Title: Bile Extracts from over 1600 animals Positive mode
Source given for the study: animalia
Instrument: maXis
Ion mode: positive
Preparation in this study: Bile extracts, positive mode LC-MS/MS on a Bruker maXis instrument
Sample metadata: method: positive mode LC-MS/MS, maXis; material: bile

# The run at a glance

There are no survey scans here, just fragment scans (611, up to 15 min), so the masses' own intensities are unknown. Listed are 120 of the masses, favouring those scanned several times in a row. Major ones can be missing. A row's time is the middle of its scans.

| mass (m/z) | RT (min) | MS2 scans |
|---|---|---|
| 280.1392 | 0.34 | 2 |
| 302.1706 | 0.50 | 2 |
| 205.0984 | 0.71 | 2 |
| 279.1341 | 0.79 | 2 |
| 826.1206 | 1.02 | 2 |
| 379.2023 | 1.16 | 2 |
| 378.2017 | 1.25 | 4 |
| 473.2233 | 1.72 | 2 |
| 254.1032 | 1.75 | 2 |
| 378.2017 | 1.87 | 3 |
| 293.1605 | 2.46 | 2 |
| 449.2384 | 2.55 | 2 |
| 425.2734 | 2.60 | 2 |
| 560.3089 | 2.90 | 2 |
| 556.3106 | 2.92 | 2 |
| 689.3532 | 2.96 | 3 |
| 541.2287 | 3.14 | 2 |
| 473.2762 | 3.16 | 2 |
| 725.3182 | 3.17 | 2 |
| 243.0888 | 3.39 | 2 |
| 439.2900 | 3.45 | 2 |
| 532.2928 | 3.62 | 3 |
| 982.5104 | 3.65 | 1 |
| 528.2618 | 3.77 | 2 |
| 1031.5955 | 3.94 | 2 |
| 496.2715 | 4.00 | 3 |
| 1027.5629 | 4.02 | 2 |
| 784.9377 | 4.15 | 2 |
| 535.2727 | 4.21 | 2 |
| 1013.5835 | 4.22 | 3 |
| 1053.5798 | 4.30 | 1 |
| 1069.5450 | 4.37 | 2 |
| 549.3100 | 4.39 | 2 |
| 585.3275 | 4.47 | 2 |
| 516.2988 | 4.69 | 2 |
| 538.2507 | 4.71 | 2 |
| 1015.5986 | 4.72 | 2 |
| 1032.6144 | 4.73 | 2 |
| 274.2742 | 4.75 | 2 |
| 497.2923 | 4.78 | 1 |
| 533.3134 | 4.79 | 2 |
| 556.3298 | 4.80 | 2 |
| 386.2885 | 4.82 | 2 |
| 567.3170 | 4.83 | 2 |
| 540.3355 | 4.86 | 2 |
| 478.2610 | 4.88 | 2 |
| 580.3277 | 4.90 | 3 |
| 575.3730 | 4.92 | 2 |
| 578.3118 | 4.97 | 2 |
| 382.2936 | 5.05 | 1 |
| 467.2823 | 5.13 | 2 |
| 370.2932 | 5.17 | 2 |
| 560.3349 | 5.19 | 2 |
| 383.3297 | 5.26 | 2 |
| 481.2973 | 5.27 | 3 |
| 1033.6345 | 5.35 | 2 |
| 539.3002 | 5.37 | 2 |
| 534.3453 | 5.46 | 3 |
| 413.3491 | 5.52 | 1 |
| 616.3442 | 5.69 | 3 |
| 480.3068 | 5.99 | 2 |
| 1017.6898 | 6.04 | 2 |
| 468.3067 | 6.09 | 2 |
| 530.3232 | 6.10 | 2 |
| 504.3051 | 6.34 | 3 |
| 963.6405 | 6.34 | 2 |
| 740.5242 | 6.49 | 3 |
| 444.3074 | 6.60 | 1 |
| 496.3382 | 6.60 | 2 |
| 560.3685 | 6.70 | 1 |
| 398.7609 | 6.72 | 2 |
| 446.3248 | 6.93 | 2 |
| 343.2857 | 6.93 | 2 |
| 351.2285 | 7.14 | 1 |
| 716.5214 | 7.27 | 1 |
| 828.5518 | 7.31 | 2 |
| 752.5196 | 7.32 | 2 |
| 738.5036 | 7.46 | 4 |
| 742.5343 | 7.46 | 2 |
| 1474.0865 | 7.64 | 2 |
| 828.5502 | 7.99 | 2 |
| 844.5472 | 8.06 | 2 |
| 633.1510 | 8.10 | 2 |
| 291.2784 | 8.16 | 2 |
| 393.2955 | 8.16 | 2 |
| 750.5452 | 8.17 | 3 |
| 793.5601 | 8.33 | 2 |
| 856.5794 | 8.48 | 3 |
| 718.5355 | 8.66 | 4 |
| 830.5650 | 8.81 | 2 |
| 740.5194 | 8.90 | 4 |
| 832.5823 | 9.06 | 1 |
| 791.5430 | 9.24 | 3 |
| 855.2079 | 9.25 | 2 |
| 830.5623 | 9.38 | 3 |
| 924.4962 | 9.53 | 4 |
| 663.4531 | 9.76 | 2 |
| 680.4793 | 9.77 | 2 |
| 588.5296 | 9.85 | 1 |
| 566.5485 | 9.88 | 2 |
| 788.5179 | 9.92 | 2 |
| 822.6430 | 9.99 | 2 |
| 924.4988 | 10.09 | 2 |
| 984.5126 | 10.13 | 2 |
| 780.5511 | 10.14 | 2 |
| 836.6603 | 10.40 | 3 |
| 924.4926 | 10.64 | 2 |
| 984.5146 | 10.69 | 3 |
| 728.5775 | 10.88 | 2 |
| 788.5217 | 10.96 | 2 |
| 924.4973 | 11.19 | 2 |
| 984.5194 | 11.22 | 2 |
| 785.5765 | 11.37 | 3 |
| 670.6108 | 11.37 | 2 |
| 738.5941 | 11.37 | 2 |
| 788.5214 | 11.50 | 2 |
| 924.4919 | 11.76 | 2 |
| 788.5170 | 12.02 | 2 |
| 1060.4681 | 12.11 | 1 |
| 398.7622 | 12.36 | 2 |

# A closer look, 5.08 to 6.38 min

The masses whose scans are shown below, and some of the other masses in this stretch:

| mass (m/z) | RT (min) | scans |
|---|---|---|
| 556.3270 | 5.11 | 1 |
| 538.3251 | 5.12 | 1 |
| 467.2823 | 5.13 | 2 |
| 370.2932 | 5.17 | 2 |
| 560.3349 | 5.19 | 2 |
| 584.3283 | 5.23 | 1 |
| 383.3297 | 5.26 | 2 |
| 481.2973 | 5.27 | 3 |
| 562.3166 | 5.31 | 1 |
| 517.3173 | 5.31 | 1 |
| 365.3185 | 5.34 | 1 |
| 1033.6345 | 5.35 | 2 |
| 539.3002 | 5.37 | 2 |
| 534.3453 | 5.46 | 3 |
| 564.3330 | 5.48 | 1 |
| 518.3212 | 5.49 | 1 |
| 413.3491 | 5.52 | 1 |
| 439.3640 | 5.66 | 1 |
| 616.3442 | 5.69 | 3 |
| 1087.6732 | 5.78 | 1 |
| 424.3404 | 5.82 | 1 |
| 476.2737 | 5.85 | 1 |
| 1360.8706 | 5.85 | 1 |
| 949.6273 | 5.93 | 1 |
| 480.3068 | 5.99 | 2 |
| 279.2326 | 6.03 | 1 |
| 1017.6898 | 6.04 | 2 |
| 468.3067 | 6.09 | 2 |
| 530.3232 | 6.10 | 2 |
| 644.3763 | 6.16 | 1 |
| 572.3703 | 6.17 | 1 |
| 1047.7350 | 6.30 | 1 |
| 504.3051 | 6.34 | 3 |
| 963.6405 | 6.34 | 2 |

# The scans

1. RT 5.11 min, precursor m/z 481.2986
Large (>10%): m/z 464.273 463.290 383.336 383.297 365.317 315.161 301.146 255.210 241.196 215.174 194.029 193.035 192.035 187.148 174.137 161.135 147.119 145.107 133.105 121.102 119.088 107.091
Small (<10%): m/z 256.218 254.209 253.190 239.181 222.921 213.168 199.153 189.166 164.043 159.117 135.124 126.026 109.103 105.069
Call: Ion formula C27H45O5S+; adduct and structure open. A better scan would help confirm this. Much of the strong signal is not assigned to this ion.

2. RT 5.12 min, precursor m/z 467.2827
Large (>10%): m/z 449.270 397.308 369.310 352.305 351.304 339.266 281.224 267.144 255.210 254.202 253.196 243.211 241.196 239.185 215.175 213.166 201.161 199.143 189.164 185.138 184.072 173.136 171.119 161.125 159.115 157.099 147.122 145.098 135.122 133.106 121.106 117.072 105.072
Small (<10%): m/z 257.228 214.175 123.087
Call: Ion formula C26H43O5S+; adduct and structure open. A better scan would help confirm this. Much of the strong signal is not assigned to this ion.

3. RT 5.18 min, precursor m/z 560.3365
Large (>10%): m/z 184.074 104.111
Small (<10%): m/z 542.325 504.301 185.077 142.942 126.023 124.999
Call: Likely formula C28H50NO8P ([M+H]+, ion C28H51NO8P+). (p = 0.93). Class: Glycerophospholipids.
Peak formulas, by exact mass: 124.999 = C2H6O4P+; 184.074 = C5H15NO4P+; 542.325 = C28H49NO7P+ (H2O lost)

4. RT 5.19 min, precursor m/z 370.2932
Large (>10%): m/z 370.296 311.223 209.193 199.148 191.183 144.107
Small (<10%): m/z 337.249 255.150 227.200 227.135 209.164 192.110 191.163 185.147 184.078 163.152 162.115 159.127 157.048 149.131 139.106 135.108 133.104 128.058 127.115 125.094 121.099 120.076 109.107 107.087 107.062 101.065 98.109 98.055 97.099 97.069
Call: Ion formula probably C21H40NO4+.

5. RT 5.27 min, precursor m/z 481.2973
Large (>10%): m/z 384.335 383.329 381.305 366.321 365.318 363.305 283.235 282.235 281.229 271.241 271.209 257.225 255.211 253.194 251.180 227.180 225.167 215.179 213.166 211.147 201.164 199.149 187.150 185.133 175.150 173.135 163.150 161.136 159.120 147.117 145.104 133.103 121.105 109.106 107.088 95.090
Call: Likely formula C27H48O7S ([M+H-2H2O]+, ion C27H45O5S+). (p = 0.80).
Peak formulas, by exact mass: 145.104 = C8H17S+; 147.117 = C11H15+; 159.120 = C9H19S+; 161.136 = C9H21S+; 163.150 = C12H19+; 185.133 = C14H17+; 187.150 = C14H19+; 199.149 = C15H19+; 201.164 = C15H21+; 211.147 = C16H19+; 213.166 = C16H21+; 215.179 = C16H23+; 225.167 = C14H25S+; 227.180 = C17H23+; 251.180 = C19H23+; 253.194 = C19H25+; 255.211 = C19H27+; 271.209 = C16H31OS+; 271.241 = C20H31+; 383.329 = C27H43O+ (H2O4S lost)

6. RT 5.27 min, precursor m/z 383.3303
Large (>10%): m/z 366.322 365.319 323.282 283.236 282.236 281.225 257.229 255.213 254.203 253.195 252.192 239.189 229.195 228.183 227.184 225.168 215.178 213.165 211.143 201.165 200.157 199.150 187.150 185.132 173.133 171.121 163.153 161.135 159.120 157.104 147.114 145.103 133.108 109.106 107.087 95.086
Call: Ion formula C27H43O+; adduct and structure open. Possibly formed in the source.

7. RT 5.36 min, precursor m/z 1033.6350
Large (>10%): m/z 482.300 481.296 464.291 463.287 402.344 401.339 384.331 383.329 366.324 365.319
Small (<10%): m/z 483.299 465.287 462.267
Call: Appears at about the same time as scan 5, and together they fit one molecule, C27H48O7S, as [M+H-2H2O]+ there and [2M+H]+ here. That would make the ion C54H97O14S2+.
Peak formulas, by exact mass: 365.319 = C27H41+; 383.329 = C27H43O+; 401.339 = C27H45O2+

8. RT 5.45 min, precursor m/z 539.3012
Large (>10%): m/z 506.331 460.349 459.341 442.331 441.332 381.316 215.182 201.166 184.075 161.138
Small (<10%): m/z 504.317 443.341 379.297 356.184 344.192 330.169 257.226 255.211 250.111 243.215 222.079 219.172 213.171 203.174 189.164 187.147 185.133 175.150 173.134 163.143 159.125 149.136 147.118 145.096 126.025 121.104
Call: Fragments with one fitting formula: 173.134 C13H17+, 147.118 C11H15+. Formula: undetermined. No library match.

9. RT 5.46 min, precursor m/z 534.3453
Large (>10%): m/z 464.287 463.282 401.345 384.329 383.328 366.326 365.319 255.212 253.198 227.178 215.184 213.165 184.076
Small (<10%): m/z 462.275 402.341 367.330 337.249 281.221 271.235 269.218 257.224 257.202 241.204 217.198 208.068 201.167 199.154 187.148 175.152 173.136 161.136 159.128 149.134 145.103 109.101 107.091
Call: Ion formula probably C27H52NO7S+.

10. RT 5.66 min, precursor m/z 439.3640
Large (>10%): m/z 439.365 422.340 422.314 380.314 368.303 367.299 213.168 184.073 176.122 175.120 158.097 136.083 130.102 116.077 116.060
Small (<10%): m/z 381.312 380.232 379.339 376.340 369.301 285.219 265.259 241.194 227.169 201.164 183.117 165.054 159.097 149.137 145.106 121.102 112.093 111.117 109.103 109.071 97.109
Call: Neutral losses: NH3 to 422.340. Tentative formulas, best first: C24H47N4O3+, score 0.77. Top candidate: [M+H]+ of C24H46N4O3. If C24H47N4O3+: fragment formulas: 422.340 C24H44N3O3+, 381.312 C22H41N2O3+, 285.219 C15H29N2O3+, 241.194 C18H25+, 201.164 C15H21+, 183.117 C14H15+, 175.120 C6H15N4O2+, 158.097 C11H12N+, 121.102 C9H13+, 111.117 C8H15+. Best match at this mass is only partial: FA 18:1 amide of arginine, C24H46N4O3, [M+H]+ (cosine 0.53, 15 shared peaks).

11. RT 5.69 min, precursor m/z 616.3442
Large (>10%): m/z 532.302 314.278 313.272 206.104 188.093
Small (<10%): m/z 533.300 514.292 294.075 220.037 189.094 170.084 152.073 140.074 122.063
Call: Likely formula C27H54NO12P ([M+H]+, ion C27H55NO12P+). (p = 0.91).
Candidates for C27H54NO12P [M+H]+, with the chance of each: 41% CCCCCCCCCCCCCCCC(=O)OCC(O)COP(=O)(O)OCCNCC1(O)OCC(O)C(O)C1O; 13% CCCCCCCCCCCCCCCC(=O)OC(CO)COP(=O)(O)OCCNCC1(O)OCC(O)C(O)C1O; 46% none of these
Peak formulas, by exact mass: 188.093 = C8H14NO4+; 206.104 = C8H16NO5+; 220.037 = C7H11NO5P+; 313.272 = C19H37O3+; 514.292 = C26H45NO7P+; 532.302 = C26H47NO8P+

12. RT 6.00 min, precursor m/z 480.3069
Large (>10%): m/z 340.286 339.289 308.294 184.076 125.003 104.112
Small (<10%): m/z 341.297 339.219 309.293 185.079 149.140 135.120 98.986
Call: Ion formula C23H47NO7P+; adduct and structure open. (p = 1.00).
Peak formulas, by exact mass: 98.986 = H4O4P+; 184.076 = C12H10NO+; 308.294 = C20H38NO+; 339.289 = C21H39O3+; 340.286 = C20H38NO3+

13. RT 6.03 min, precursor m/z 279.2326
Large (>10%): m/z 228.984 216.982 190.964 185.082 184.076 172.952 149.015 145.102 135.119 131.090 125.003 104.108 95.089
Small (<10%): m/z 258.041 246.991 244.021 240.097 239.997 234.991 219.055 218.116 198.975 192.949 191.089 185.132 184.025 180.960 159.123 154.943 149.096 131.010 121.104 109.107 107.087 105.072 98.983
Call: Fragments with one fitting formula: 107.087 C8H11+. Formula: undetermined. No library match.

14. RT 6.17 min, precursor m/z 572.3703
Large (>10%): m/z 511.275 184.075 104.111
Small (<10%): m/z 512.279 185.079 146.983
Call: Probably LPC 22:4, C30H54NO7P, as [M+H]+. A better scan would help confirm this. (p = 0.78).
Peak formulas, by exact mass: 146.983 = C4H4O4P+

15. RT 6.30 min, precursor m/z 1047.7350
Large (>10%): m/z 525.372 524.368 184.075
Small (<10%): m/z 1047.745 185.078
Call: Ion formula probably C52H109N2O14P2+. (p = 0.80)

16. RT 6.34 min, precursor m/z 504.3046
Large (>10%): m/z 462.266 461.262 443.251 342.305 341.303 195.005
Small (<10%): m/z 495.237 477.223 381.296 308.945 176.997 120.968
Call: C23H48NO7P, [M+Na]+: LPE 18:0 or an isomer (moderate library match).
Peak formulas, by exact mass: 120.968 = C2H2O4P+; 341.303 = C21H41O3+; 381.296 = C21H42NaO4+; 443.251 = C21H41NaO6P+ (C2H7NO lost); 461.262 = C21H43NaO7P+ (C2H5N lost)

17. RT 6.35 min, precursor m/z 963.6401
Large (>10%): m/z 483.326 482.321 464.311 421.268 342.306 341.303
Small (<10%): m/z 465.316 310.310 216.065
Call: Elutes with scan 16, and the two masses fit one molecule, C23H48NO7P, as [M+Na]+ there and [2M+H]+ here. The ion is then C46H97N2O14P2+.

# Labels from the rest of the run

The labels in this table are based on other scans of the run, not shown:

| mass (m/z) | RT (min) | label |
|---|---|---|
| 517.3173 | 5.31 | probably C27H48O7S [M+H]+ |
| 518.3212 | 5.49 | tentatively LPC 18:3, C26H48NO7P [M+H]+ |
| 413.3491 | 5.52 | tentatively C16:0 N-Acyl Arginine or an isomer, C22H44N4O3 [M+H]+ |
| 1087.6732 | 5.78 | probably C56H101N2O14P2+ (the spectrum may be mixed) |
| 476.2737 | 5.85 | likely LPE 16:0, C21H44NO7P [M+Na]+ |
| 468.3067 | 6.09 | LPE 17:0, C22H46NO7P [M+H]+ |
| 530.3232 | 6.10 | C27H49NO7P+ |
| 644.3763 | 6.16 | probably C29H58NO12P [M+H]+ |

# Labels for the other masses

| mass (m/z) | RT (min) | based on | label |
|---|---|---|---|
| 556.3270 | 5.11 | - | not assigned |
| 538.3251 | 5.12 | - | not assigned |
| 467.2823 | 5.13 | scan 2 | probably C26H43O5S+ (the spectrum may be mixed) |
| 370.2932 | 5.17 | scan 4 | tentatively C21H40NO4+ |
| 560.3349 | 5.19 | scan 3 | probably C28H50NO8P [M+H]+ |
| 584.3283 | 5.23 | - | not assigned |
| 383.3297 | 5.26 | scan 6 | probably C27H43O+ |
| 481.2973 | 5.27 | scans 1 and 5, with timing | probably [M+H-2H2O]+ of the molecule that gives 517.3173 (C27H48O7S) |
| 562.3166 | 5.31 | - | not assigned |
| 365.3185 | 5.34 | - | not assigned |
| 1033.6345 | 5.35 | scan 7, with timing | probably [2M+H]+ of the molecule that gives 517.3173 (C27H48O7S) |
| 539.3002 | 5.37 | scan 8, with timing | probably [M+Na]+ of the molecule that gives 517.3173 (C27H48O7S) |
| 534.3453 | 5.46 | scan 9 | tentatively C27H52NO7S+ |
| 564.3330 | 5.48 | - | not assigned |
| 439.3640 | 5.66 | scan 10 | not assigned |
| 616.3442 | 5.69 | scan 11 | probably C27H54NO12P [M+H]+ |
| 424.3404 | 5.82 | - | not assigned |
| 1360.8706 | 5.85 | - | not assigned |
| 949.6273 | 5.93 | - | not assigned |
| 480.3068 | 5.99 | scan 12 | C23H47NO7P+ |
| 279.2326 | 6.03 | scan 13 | not assigned |
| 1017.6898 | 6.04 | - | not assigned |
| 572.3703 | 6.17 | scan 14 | likely LPC 22:4, C30H54NO7P [M+H]+ |
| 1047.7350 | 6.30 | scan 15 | tentatively C52H109N2O14P2+ |
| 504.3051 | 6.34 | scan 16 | tentatively LPE 18:0 or an isomer, C23H48NO7P [M+Na]+ |
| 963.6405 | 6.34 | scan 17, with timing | probably [2M+H]+ of the molecule that gives 504.3051 (tentatively LPE 18:0 or an isomer) |

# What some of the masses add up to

- At 5.31 min, 4 masses probably come from one molecule, C27H48O7S: 517.3173 [M+H]+, 539.3002 [M+Na]+, 481.2973 [M+H-2H2O]+ and 1033.6345 [2M+H]+.
- At 6.34 min, 2 masses probably come from one molecule, tentatively LPE 18:0 or an isomer (C23H48NO7P): 504.3051 [M+Na]+ and 963.6405 [2M+H]+.